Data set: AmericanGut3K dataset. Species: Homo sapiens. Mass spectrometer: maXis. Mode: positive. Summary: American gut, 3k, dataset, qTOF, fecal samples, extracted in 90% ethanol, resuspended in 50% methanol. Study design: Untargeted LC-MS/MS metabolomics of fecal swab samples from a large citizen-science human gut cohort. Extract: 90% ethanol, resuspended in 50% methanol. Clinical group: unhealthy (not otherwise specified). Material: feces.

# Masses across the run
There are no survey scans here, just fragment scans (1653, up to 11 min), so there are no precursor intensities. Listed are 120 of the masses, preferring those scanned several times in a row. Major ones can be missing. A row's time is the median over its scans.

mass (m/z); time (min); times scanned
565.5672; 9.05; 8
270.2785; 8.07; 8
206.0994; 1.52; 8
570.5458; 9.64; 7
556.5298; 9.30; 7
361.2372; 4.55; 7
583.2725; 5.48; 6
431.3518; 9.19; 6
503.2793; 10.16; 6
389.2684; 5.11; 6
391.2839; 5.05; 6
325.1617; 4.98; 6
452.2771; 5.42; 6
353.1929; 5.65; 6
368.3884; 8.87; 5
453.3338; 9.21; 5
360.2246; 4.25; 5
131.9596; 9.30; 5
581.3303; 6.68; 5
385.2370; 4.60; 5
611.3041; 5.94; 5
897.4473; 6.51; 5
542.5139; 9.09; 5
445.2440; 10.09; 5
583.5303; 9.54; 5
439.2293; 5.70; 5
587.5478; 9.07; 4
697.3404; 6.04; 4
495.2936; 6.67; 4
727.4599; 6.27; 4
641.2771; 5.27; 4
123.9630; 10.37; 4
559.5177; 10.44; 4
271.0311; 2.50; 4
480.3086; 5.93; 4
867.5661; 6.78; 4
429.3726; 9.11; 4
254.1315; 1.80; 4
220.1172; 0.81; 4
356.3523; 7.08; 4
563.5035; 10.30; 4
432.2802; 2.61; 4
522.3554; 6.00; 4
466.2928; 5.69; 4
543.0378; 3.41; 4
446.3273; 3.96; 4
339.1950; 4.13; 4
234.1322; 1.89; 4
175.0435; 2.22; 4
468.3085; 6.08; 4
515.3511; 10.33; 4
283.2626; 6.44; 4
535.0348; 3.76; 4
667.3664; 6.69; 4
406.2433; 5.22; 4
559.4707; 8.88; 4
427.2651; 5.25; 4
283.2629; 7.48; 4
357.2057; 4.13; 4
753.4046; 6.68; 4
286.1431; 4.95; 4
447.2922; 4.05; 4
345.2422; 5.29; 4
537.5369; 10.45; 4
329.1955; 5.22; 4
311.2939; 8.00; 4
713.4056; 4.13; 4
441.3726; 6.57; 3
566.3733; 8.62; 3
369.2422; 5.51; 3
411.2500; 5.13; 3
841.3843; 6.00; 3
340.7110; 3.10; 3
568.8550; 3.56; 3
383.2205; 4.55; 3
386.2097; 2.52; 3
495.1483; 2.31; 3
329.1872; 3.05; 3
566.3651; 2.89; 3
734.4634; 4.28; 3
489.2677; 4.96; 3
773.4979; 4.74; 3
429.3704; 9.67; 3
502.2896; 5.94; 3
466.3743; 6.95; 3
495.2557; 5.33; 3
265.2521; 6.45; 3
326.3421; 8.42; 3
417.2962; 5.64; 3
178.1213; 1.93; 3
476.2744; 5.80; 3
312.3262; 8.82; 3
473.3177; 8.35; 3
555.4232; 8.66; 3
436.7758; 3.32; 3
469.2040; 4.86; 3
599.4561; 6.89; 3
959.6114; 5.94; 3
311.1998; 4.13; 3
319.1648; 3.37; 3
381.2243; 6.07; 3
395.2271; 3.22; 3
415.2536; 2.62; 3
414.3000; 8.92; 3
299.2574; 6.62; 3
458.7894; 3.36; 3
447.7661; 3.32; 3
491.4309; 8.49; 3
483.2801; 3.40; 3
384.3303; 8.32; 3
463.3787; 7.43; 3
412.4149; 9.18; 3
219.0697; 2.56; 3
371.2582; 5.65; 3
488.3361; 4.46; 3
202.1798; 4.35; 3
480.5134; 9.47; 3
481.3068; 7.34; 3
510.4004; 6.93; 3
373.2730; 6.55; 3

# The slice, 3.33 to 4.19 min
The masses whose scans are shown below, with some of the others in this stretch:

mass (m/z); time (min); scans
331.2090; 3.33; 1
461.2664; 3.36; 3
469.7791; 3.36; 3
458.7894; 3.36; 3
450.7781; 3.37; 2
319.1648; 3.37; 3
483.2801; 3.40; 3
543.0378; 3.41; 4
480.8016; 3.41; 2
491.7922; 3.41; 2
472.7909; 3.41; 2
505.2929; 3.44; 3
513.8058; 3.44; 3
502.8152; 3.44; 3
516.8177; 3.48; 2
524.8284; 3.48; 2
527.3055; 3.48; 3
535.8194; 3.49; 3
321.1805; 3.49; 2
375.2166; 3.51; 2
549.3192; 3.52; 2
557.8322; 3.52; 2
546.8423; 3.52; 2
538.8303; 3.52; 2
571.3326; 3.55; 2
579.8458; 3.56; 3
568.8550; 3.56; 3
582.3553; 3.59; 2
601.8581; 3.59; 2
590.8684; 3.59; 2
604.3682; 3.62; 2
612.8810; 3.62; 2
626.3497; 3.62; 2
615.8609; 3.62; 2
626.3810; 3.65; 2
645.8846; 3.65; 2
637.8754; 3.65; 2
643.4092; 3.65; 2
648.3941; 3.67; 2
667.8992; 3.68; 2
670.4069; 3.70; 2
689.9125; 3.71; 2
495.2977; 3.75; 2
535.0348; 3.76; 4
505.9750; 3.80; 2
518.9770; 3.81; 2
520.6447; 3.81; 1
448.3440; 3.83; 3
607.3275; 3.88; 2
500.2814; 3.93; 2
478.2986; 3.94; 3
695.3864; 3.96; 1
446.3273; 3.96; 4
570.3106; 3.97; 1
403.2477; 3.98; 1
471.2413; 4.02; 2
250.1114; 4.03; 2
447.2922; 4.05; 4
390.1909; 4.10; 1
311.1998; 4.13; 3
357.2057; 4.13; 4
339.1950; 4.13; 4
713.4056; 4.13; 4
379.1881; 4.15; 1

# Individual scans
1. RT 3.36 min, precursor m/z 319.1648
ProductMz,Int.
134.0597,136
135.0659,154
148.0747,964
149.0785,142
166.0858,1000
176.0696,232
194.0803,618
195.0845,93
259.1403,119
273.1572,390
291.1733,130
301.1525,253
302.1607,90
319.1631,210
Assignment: Likely formula C17H22N2O4 ([M+H]+, ion C17H23N2O4+). Confidence 0.95.
Peaks: 134.0597: C8H8NO+; 135.0659: C5H11O4+; 148.0747: C9H10NO+; 166.0858: C9H12NO2+; 176.0696: C10H10NO2+; 194.0803: C10H12NO3+; 273.1572: C16H21N2O2+ loss of CH2O2; 301.1525: C17H21N2O3+ loss of H2O; 319.1631: C17H23N2O4+ precursor

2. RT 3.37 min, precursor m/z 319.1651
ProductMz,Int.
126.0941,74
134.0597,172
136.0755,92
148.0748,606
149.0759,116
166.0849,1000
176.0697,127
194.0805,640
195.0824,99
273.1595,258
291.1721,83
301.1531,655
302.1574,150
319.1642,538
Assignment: Likely formula C17H22N2O4 ([M+H]+, ion C17H23N2O4+). Confidence 0.94.
Peaks: 134.0597: C8H8NO+; 136.0755: C8H10NO+; 148.0748: C9H10NO+; 166.0849: C9H12NO2+; 176.0697: C10H10NO2+; 194.0805: C10H12NO3+; 273.1595: C16H21N2O2+ loss of CH2O2; 301.1531: C17H21N2O3+ loss of H2O; 319.1642: C17H23N2O4+ precursor

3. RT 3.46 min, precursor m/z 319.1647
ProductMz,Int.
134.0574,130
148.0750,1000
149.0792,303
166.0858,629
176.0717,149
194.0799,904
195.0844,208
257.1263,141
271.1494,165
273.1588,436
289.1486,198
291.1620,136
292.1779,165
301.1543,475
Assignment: Likely formula C17H22N2O4 ([M+H]+, ion C17H23N2O4+). Confidence 0.91.
Peaks: 148.0750: C9H10NO+; 166.0858: C9H12NO2+; 194.0799: C10H12NO3+; 257.1263: C15H17N2O2+ loss of C2H6O2; 273.1588: C16H21N2O2+ loss of CH2O2; 301.1543: C17H21N2O3+ loss of H2O

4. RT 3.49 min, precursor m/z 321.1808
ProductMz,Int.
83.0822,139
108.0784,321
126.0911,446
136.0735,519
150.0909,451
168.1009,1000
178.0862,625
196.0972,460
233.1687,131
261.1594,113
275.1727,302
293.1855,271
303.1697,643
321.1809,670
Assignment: Ion formula C17H25N2O4+; adduct and structure open. Confidence 1.00.
Peaks: 126.0911: C7H12NO+; 150.0909: C9H12NO+; 168.1009: C9H14NO2+; 178.0862: C10H12NO2+; 196.0972: C10H14NO3+; 261.1594: C15H21N2O2+ loss of C2H4O2; 275.1727: C16H23N2O2+ loss of CH2O2; 293.1855: C16H25N2O3+ loss of CO; 303.1697: C17H23N2O3+ loss of H2O; 321.1809: C17H25N2O4+ precursor

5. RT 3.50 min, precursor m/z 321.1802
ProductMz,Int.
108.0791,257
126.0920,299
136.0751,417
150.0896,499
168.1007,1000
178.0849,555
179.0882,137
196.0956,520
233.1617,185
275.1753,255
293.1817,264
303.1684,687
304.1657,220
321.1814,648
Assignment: Ion formula C17H25N2O4+; adduct and structure open. Confidence 1.00.
Peaks: 108.0791: C7H10N+; 126.0920: C7H12NO+; 136.0751: C8H10NO+; 150.0896: C9H12NO+; 168.1007: C9H14NO2+; 178.0849: C10H12NO2+; 196.0956: C10H14NO3+; 275.1753: C16H23N2O2+ loss of CH2O2; 303.1684: C17H23N2O3+ loss of H2O; 321.1814: C17H25N2O4+ precursor

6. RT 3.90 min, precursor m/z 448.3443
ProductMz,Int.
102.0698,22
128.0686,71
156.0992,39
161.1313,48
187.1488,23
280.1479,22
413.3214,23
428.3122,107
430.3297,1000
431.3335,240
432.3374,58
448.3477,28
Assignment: Ion formula C27H46NO4+; adduct and structure open. Confidence 1.00. Likely class: Steroids and steroid derivatives.
Peaks: 128.0686: C6H10NO2+; 161.1313: C12H17+; 430.3297: C27H44NO3+ loss of H2O

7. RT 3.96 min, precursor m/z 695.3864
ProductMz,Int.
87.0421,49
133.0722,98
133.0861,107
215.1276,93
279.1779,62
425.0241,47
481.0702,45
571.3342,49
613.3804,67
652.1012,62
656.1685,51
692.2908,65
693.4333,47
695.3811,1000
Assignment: Tentative composition C31H60NaO15+. Another ion of the same compound would help confirm this.

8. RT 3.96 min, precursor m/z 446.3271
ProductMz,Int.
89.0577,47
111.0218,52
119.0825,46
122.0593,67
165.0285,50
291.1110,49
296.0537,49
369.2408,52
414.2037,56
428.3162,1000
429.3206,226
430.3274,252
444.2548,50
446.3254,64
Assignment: Ion formula C27H44NO4+; adduct and structure open. Confidence 0.94. Likely class: Steroids and steroid derivatives.
Peaks: 122.0593: C7H8NO+; 369.2408: C24H33O3+; 428.3162: C27H42NO3+ loss of H2O; 446.3254: C27H44NO4+ precursor

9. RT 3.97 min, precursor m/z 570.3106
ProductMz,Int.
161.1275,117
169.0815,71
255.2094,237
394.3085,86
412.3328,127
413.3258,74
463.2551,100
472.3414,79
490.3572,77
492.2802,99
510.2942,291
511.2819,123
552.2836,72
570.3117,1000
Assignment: Ion formula C29H48NO8S+; adduct and structure open. This scan alone may not settle the call.

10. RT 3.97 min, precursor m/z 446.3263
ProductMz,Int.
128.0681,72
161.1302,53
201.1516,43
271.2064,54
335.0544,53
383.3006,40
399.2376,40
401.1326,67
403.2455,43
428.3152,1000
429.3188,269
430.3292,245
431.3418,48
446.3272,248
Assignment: Ion formula C27H44NO4+; adduct and structure open. Confidence 1.00. Likely class: Steroids and steroid derivatives.
Peaks: 271.2064: C19H27O+; 428.3152: C27H42NO3+ loss of H2O; 446.3272: C27H44NO4+ precursor

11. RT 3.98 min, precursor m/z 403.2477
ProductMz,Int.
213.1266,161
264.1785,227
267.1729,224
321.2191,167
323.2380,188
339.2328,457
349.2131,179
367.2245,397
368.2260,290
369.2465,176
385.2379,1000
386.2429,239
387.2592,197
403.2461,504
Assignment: Likely formula C24H34O5 ([M+H]+, ion C24H35O5+). Confidence 0.86. Likely class: Steroids and steroid derivatives.
Possible structures for C24H34O5 [M+H]+ (probability): Dehydrocholic acid, CC(CCC(=O)O)C1CCC2C3C(=O)CC4CC(=O)CCC4(C)C3CC(=O)C12C, p=0.48; CC(CCC(=O)O)C1CCC2C3CC(=O)C4CC(=O)CCC4(C)C3CC(=O)C12C, p=0.03; CC(C=CC(=O)O)C1CCC2C3C(=O)C(=O)C4CC(O)CCC4(C)C3CCC12C (in silico), p=0.03; something else, p=0.46
Peaks: 213.1266: C15H17O+; 267.1729: C19H23O+; 321.2191: C23H29O+; 323.2380: C23H31O+ loss of CH4O4; 339.2328: C23H31O2+ loss of CH2O2 + H2O; 349.2131: C24H29O2+ loss of 3 H2O; 367.2245: C24H31O3+ loss of 2 H2O; 385.2379: C24H33O4+ loss of H2O; 403.2461: C24H35O5+ precursor

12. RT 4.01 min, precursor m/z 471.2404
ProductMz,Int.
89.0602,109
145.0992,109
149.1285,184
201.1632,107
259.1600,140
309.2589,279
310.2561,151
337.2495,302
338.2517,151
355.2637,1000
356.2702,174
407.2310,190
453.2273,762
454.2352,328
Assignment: Tentative composition C24H39O7S+. Confidence 0.86. Likely class: Steroids and steroid derivatives.
Peaks: 145.0992: C11H13+; 201.1632: C15H21+; 309.2589: C20H37S+; 355.2637: C21H39O2S+; 453.2273: C24H37O6S+ loss of H2O

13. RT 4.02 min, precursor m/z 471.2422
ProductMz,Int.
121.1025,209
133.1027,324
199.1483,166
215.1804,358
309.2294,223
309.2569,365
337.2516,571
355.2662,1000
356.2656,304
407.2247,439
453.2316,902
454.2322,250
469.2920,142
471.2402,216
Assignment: Ion formula C24H39O7S+; adduct and structure open. Confidence 0.92. Likely class: Steroids and steroid derivatives.
Peaks: 133.1027: C7H17S+; 199.1483: C15H19+; 215.1804: C13H27S+; 337.2516: C21H37OS+; 355.2662: C21H39O2S+; 407.2247: C23H35O4S+ loss of CH2O2 + H2O; 453.2316: C24H37O6S+ loss of H2O; 471.2402: C24H39O7S+ precursor

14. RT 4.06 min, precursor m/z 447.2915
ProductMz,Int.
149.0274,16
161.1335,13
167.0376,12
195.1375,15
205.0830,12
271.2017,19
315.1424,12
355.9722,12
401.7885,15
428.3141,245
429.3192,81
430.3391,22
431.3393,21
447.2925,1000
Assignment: Tentative composition C21H44NaO8+. Another ion of the same compound would help confirm this.

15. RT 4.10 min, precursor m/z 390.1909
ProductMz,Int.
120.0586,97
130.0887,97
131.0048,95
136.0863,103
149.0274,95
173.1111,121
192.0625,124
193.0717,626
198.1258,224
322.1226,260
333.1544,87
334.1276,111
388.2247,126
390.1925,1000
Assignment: Tentatively Roquefortine C, C=CC(C)(C)C12CC3C(O)=NC(=Cc4cnc[nH]4)C(=O)N3C1Nc1ccccc12 (C22H23N5O2, [M+H]+). Confidence 0.51.
Possible structures for C22H23N5O2 [M+H]+ (probability): Roquefortine C, C=CC(C)(C)C12CC3C(O)=NC(=Cc4cnc[nH]4)C(=O)N3C1Nc1ccccc12, p=0.51; something else, p=0.49
Peaks: 136.0863: C7H10N3+; 193.0717: C8H9N4O2+; 198.1258: C14H16N+; 334.1276: C18H16N5O2+ loss of C4H8; 390.1925: C22H24N5O2+ precursor

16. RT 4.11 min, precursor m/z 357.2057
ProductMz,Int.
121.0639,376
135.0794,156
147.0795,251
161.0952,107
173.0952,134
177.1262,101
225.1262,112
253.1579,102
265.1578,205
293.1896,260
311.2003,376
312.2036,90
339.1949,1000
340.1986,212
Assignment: Ion formula C22H29O4+; adduct and structure open. Confidence 1.00. Likely class: Steroids and steroid derivatives.
Peaks: 121.0639: C8H9O+; 135.0794: C9H11O+; 147.0795: C10H11O+; 161.0952: C11H13O+; 173.0952: C12H13O+; 177.1262: C12H17O+; 225.1262: C16H17O+; 253.1579: C18H21O+; 265.1578: C19H21O+ loss of C3H8O3; 293.1896: C21H25O+ loss of CH2O2 + H2O; 311.2003: C21H27O2+ loss of CH2O2; 339.1949: C22H27O3+ loss of H2O

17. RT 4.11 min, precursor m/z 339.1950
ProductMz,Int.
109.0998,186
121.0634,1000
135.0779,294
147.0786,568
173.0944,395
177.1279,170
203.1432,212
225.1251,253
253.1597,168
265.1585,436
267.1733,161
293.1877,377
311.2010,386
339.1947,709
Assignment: Ion formula C22H27O3+; adduct and structure open. Confidence 1.00. Likely class: Steroids and steroid derivatives.
Peaks: 109.0998: C8H13+; 121.0634: C8H9O+; 147.0786: C10H11O+; 173.0944: C12H13O+; 177.1279: C12H17O+; 203.1432: C14H19O+; 225.1251: C16H17O+; 265.1585: C19H21O+ loss of C3H6O2; 267.1733: C19H23O+ loss of C3H4O2; 293.1877: C21H25O+ loss of CH2O2; 311.2010: C21H27O2+ loss of CO; 339.1947: C22H27O3+ precursor

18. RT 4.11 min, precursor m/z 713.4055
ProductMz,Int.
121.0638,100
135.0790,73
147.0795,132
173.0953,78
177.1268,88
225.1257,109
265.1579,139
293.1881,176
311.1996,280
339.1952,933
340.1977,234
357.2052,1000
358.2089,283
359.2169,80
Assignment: Ion formula C44H57O8+; adduct and structure open. Confidence 0.94. Likely class: Steroids and steroid derivatives.
Peaks: 121.0638: C8H9O+; 135.0790: C9H11O+; 147.0795: C10H11O+; 173.0953: C12H13O+; 177.1268: C12H17O+; 225.1257: C16H17O+; 265.1579: C19H21O+; 293.1881: C21H25O+; 311.1996: C21H27O2+; 339.1952: C22H27O3+; 357.2052: C22H29O4+; 359.2169: C22H31O4+

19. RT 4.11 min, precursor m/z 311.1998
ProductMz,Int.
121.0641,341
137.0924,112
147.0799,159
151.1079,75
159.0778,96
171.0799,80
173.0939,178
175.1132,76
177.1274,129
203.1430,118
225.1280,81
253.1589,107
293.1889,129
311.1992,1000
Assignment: Ion formula C21H27O2+; adduct and structure open. Confidence 1.00. Likely class: Steroids and steroid derivatives. Possibly formed in the source.
Peaks: 121.0641: C8H9O+; 147.0799: C10H11O+; 171.0799: C12H11O+; 173.0939: C12H13O+; 177.1274: C12H17O+; 203.1430: C14H19O+; 225.1280: C16H17O+ loss of C5H10O; 253.1589: C18H21O+ loss of C3H6O; 293.1889: C21H25O+ loss of H2O; 311.1992: C21H27O2+ precursor

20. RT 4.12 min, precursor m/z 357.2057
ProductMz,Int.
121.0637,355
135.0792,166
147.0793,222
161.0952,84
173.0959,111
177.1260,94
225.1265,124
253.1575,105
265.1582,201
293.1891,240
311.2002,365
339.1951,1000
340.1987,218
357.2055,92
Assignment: Ion formula C22H29O4+; adduct and structure open. Confidence 1.00. Likely class: Steroids and steroid derivatives.
Peaks: 121.0637: C8H9O+; 135.0792: C9H11O+; 147.0793: C10H11O+; 161.0952: C11H13O+; 173.0959: C12H13O+; 177.1260: C12H17O+; 225.1265: C16H17O+; 253.1575: C18H21O+; 265.1582: C19H21O+ loss of C3H8O3; 293.1891: C21H25O+ loss of CH2O2 + H2O; 311.2002: C21H27O2+ loss of CH2O2; 339.1951: C22H27O3+ loss of H2O; 357.2055: C22H29O4+ precursor

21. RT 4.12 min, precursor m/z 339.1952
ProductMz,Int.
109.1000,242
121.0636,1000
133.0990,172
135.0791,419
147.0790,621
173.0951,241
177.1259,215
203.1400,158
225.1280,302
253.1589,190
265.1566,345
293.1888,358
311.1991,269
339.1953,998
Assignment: Ion formula C22H27O3+; adduct and structure open. Confidence 1.00. Likely class: Steroids and steroid derivatives.
Peaks: 109.1000: C8H13+; 121.0636: C8H9O+; 135.0791: C9H11O+; 147.0790: C10H11O+; 173.0951: C12H13O+; 177.1259: C12H17O+; 225.1280: C16H17O+; 253.1589: C18H21O+ loss of C4H6O2; 265.1566: C19H21O+ loss of C3H6O2; 293.1888: C21H25O+ loss of CH2O2; 311.1991: C21H27O2+ loss of CO; 339.1953: C22H27O3+ precursor

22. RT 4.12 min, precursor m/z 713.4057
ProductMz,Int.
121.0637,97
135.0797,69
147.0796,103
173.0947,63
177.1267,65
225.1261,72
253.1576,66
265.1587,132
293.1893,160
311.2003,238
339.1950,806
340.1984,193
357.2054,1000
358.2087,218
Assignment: Ion formula C44H57O8+; adduct and structure open. Confidence 0.94. Likely class: Steroids and steroid derivatives.
Peaks: 121.0637: C8H9O+; 135.0797: C9H11O+; 147.0796: C10H11O+; 173.0947: C12H13O+; 177.1267: C12H17O+; 225.1261: C16H17O+; 253.1576: C18H21O+; 265.1587: C19H21O+; 293.1893: C21H25O+; 311.2003: C21H27O2+; 339.1950: C22H27O3+; 357.2054: C22H29O4+

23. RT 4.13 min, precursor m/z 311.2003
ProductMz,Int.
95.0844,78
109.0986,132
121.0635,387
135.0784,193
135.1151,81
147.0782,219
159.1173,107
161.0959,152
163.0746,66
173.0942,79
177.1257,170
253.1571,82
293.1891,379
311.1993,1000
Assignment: Ion formula C21H27O2+; adduct and structure open. Confidence 1.00. Likely class: Steroids and steroid derivatives. Possibly formed in the source.
Peaks: 95.0844: C7H11+; 121.0635: C8H9O+; 135.0784: C9H11O+; 135.1151: C10H15+; 159.1173: C12H15+; 161.0959: C11H13O+; 163.0746: C10H11O2+; 173.0942: C12H13O+; 177.1257: C12H17O+; 253.1571: C18H21O+ loss of C3H6O; 293.1891: C21H25O+ loss of H2O; 311.1993: C21H27O2+ precursor

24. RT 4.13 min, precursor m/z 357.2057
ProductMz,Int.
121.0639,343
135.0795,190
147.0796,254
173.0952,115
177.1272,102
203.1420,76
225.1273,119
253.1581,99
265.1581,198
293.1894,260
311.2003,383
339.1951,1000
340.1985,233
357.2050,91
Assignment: Ion formula C22H29O4+; adduct and structure open. Confidence 1.00. Likely class: Steroids and steroid derivatives.
Peaks: 121.0639: C8H9O+; 135.0795: C9H11O+; 147.0796: C10H11O+; 173.0952: C12H13O+; 177.1272: C12H17O+; 203.1420: C14H19O+; 225.1273: C16H17O+; 253.1581: C18H21O+; 265.1581: C19H21O+ loss of C3H8O3; 293.1894: C21H25O+ loss of CH2O2 + H2O; 311.2003: C21H27O2+ loss of CH2O2; 339.1951: C22H27O3+ loss of H2O; 357.2050: C22H29O4+ precursor

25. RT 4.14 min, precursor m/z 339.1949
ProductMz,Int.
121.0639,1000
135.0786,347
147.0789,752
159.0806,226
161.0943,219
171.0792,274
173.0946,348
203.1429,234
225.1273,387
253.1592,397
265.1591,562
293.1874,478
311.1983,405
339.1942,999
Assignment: Ion formula C22H27O3+; adduct and structure open. Confidence 1.00. Likely class: Steroids and steroid derivatives.
Peaks: 121.0639: C8H9O+; 135.0786: C9H11O+; 147.0789: C10H11O+; 159.0806: C11H11O+; 161.0943: C11H13O+; 171.0792: C12H11O+; 173.0946: C12H13O+; 203.1429: C14H19O+; 225.1273: C16H17O+; 253.1592: C18H21O+ loss of C4H6O2; 265.1591: C19H21O+ loss of C3H6O2; 293.1874: C21H25O+ loss of CH2O2; 311.1983: C21H27O2+ loss of CO; 339.1942: C22H27O3+ precursor

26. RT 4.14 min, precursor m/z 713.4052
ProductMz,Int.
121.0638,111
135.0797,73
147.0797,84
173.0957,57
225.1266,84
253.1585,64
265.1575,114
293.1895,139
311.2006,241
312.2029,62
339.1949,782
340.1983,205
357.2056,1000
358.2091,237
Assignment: Ion formula C44H57O8+; adduct and structure open. Confidence 0.94. Likely class: Steroids and steroid derivatives.
Peaks: 121.0638: C8H9O+; 135.0797: C9H11O+; 147.0797: C10H11O+; 173.0957: C12H13O+; 225.1266: C16H17O+; 253.1585: C18H21O+; 265.1575: C19H21O+; 293.1895: C21H25O+; 311.2006: C21H27O2+; 339.1949: C22H27O3+; 357.2056: C22H29O4+

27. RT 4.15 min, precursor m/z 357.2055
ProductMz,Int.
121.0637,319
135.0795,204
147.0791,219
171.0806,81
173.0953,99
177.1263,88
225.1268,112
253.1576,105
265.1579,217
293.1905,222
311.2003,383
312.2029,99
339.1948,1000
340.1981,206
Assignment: Ion formula C22H29O4+; adduct and structure open. Confidence 1.00. Likely class: Steroids and steroid derivatives.
Peaks: 121.0637: C8H9O+; 135.0795: C9H11O+; 147.0791: C10H11O+; 171.0806: C12H11O+; 173.0953: C12H13O+; 177.1263: C12H17O+; 225.1268: C16H17O+; 253.1576: C18H21O+; 265.1579: C19H21O+ loss of C3H8O3; 293.1905: C21H25O+ loss of CH2O2 + H2O; 311.2003: C21H27O2+ loss of CH2O2; 339.1948: C22H27O3+ loss of H2O

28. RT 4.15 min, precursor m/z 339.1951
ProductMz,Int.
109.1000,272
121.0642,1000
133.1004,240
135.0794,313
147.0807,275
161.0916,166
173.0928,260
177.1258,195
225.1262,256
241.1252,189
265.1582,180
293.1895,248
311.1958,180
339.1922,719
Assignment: Ion formula C22H27O3+; adduct and structure open. Confidence 1.00. Likely class: Steroids and steroid derivatives.
Peaks: 109.1000: C8H13+; 121.0642: C8H9O+; 133.1004: C10H13+; 135.0794: C9H11O+; 147.0807: C10H11O+; 177.1258: C12H17O+; 225.1262: C16H17O+; 265.1582: C19H21O+ loss of C3H6O2; 293.1895: C21H25O+ loss of CH2O2; 339.1922: C22H27O3+ precursor

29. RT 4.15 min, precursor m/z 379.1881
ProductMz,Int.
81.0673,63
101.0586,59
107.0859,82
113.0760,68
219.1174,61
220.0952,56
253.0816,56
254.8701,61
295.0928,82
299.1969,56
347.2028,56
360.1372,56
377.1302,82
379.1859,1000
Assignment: Tentative composition C22H28NaO4+. Another ion of the same compound would help confirm this.

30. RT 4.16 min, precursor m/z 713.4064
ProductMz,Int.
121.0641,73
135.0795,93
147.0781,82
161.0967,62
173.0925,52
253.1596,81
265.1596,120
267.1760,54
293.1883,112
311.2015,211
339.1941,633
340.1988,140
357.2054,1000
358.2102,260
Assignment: Ion formula C44H57O8+; adduct and structure open. Confidence 0.94. Likely class: Steroids and steroid derivatives.
Peaks: 121.0641: C8H9O+; 135.0795: C9H11O+; 253.1596: C18H21O+; 265.1596: C19H21O+; 293.1883: C21H25O+; 311.2015: C21H27O2+; 339.1941: C22H27O3+; 357.2054: C22H29O4+

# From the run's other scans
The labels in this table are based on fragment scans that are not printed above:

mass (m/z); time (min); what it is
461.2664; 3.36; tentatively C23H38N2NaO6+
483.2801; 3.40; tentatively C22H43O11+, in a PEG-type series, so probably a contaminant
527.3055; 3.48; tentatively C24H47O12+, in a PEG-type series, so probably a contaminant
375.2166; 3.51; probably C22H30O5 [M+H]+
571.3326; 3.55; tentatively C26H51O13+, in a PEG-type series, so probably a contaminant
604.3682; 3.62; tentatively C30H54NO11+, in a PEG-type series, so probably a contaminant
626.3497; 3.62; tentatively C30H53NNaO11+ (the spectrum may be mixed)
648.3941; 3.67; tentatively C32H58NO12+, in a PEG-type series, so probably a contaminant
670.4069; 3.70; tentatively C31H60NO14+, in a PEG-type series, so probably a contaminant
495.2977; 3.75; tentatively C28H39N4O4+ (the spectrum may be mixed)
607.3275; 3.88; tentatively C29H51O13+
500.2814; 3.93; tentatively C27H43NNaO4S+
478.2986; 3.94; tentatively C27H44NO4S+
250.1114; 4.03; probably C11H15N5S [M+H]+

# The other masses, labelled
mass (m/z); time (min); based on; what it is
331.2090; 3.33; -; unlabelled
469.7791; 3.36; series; likely a PEG-type polymer or detergent, in a series with steps of C2H4O
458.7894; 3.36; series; likely a PEG-type polymer or detergent, in a series with steps of C2H4O
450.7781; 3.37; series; likely a PEG-type polymer or detergent, in a series with steps of C2H4O
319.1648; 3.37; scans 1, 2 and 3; probably C17H22N2O4 [M+H]+
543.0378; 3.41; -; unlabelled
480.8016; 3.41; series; likely a PEG-type polymer or detergent, in a series with steps of C2H4O
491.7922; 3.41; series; likely a PEG-type polymer or detergent, in a series with steps of C2H4O
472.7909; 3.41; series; likely a PEG-type polymer or detergent, in a series with steps of C2H4O
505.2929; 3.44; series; likely a PEG-type polymer or detergent, in a series with steps of C2H4O
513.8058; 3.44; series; likely a PEG-type polymer or detergent, in a series with steps of C2H4O
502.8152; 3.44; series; likely a PEG-type polymer or detergent, in a series with steps of C2H4O
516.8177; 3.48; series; likely a PEG-type polymer or detergent, in a series with steps of C2H4O
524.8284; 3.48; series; likely a PEG-type polymer or detergent, in a series with steps of C2H4O
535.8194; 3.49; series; likely a PEG-type polymer or detergent, in a series with steps of C2H4O
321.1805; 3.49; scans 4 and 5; C17H25N2O4+
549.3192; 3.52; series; likely a PEG-type polymer or detergent, in a series with steps of C2H4O
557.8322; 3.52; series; likely a PEG-type polymer or detergent, in a series with steps of C2H4O
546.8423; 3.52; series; likely a PEG-type polymer or detergent, in a series with steps of C2H4O
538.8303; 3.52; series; likely a PEG-type polymer or detergent, in a series with steps of C2H4O
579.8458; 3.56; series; likely a PEG-type polymer or detergent, in a series with steps of C2H4O
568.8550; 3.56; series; likely a PEG-type polymer or detergent, in a series with steps of C2H4O
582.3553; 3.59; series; likely a PEG-type polymer or detergent, in a series with steps of C2H4O
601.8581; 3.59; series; likely a PEG-type polymer or detergent, in a series with steps of C2H4O
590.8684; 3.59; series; likely a PEG-type polymer or detergent, in a series with steps of C2H4O
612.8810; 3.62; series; likely a PEG-type polymer or detergent, in a series with steps of C2H4O
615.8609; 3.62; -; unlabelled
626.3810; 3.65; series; likely a PEG-type polymer or detergent, in a series with steps of C2H4O
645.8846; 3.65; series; likely a PEG-type polymer or detergent, in a series with steps of C2H4O
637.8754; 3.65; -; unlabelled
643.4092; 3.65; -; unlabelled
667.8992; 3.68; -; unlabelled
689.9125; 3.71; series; likely a PEG-type polymer or detergent, in a series with steps of C2H4O
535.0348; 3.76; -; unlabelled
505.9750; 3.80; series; likely a PEG-type polymer or detergent, in a series with steps of C2H4O
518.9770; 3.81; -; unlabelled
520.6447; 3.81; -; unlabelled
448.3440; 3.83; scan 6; C27H46NO4+
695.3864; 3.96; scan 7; tentatively C31H60NaO15+
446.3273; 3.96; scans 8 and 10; C27H44NO4+
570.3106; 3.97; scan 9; probably C29H48NO8S+
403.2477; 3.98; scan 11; probably C24H34O5 [M+H]+
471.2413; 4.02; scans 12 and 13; tentatively C24H39O7S+
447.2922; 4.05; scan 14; tentatively C21H44NaO8+
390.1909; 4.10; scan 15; tentatively Roquefortine C, C22H23N5O2 [M+H]+
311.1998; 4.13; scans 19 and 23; C21H27O2+
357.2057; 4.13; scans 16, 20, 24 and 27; C22H29O4+
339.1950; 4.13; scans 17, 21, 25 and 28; C22H27O3+
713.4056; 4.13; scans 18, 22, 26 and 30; C44H57O8+
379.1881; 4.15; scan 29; tentatively C22H28NaO4+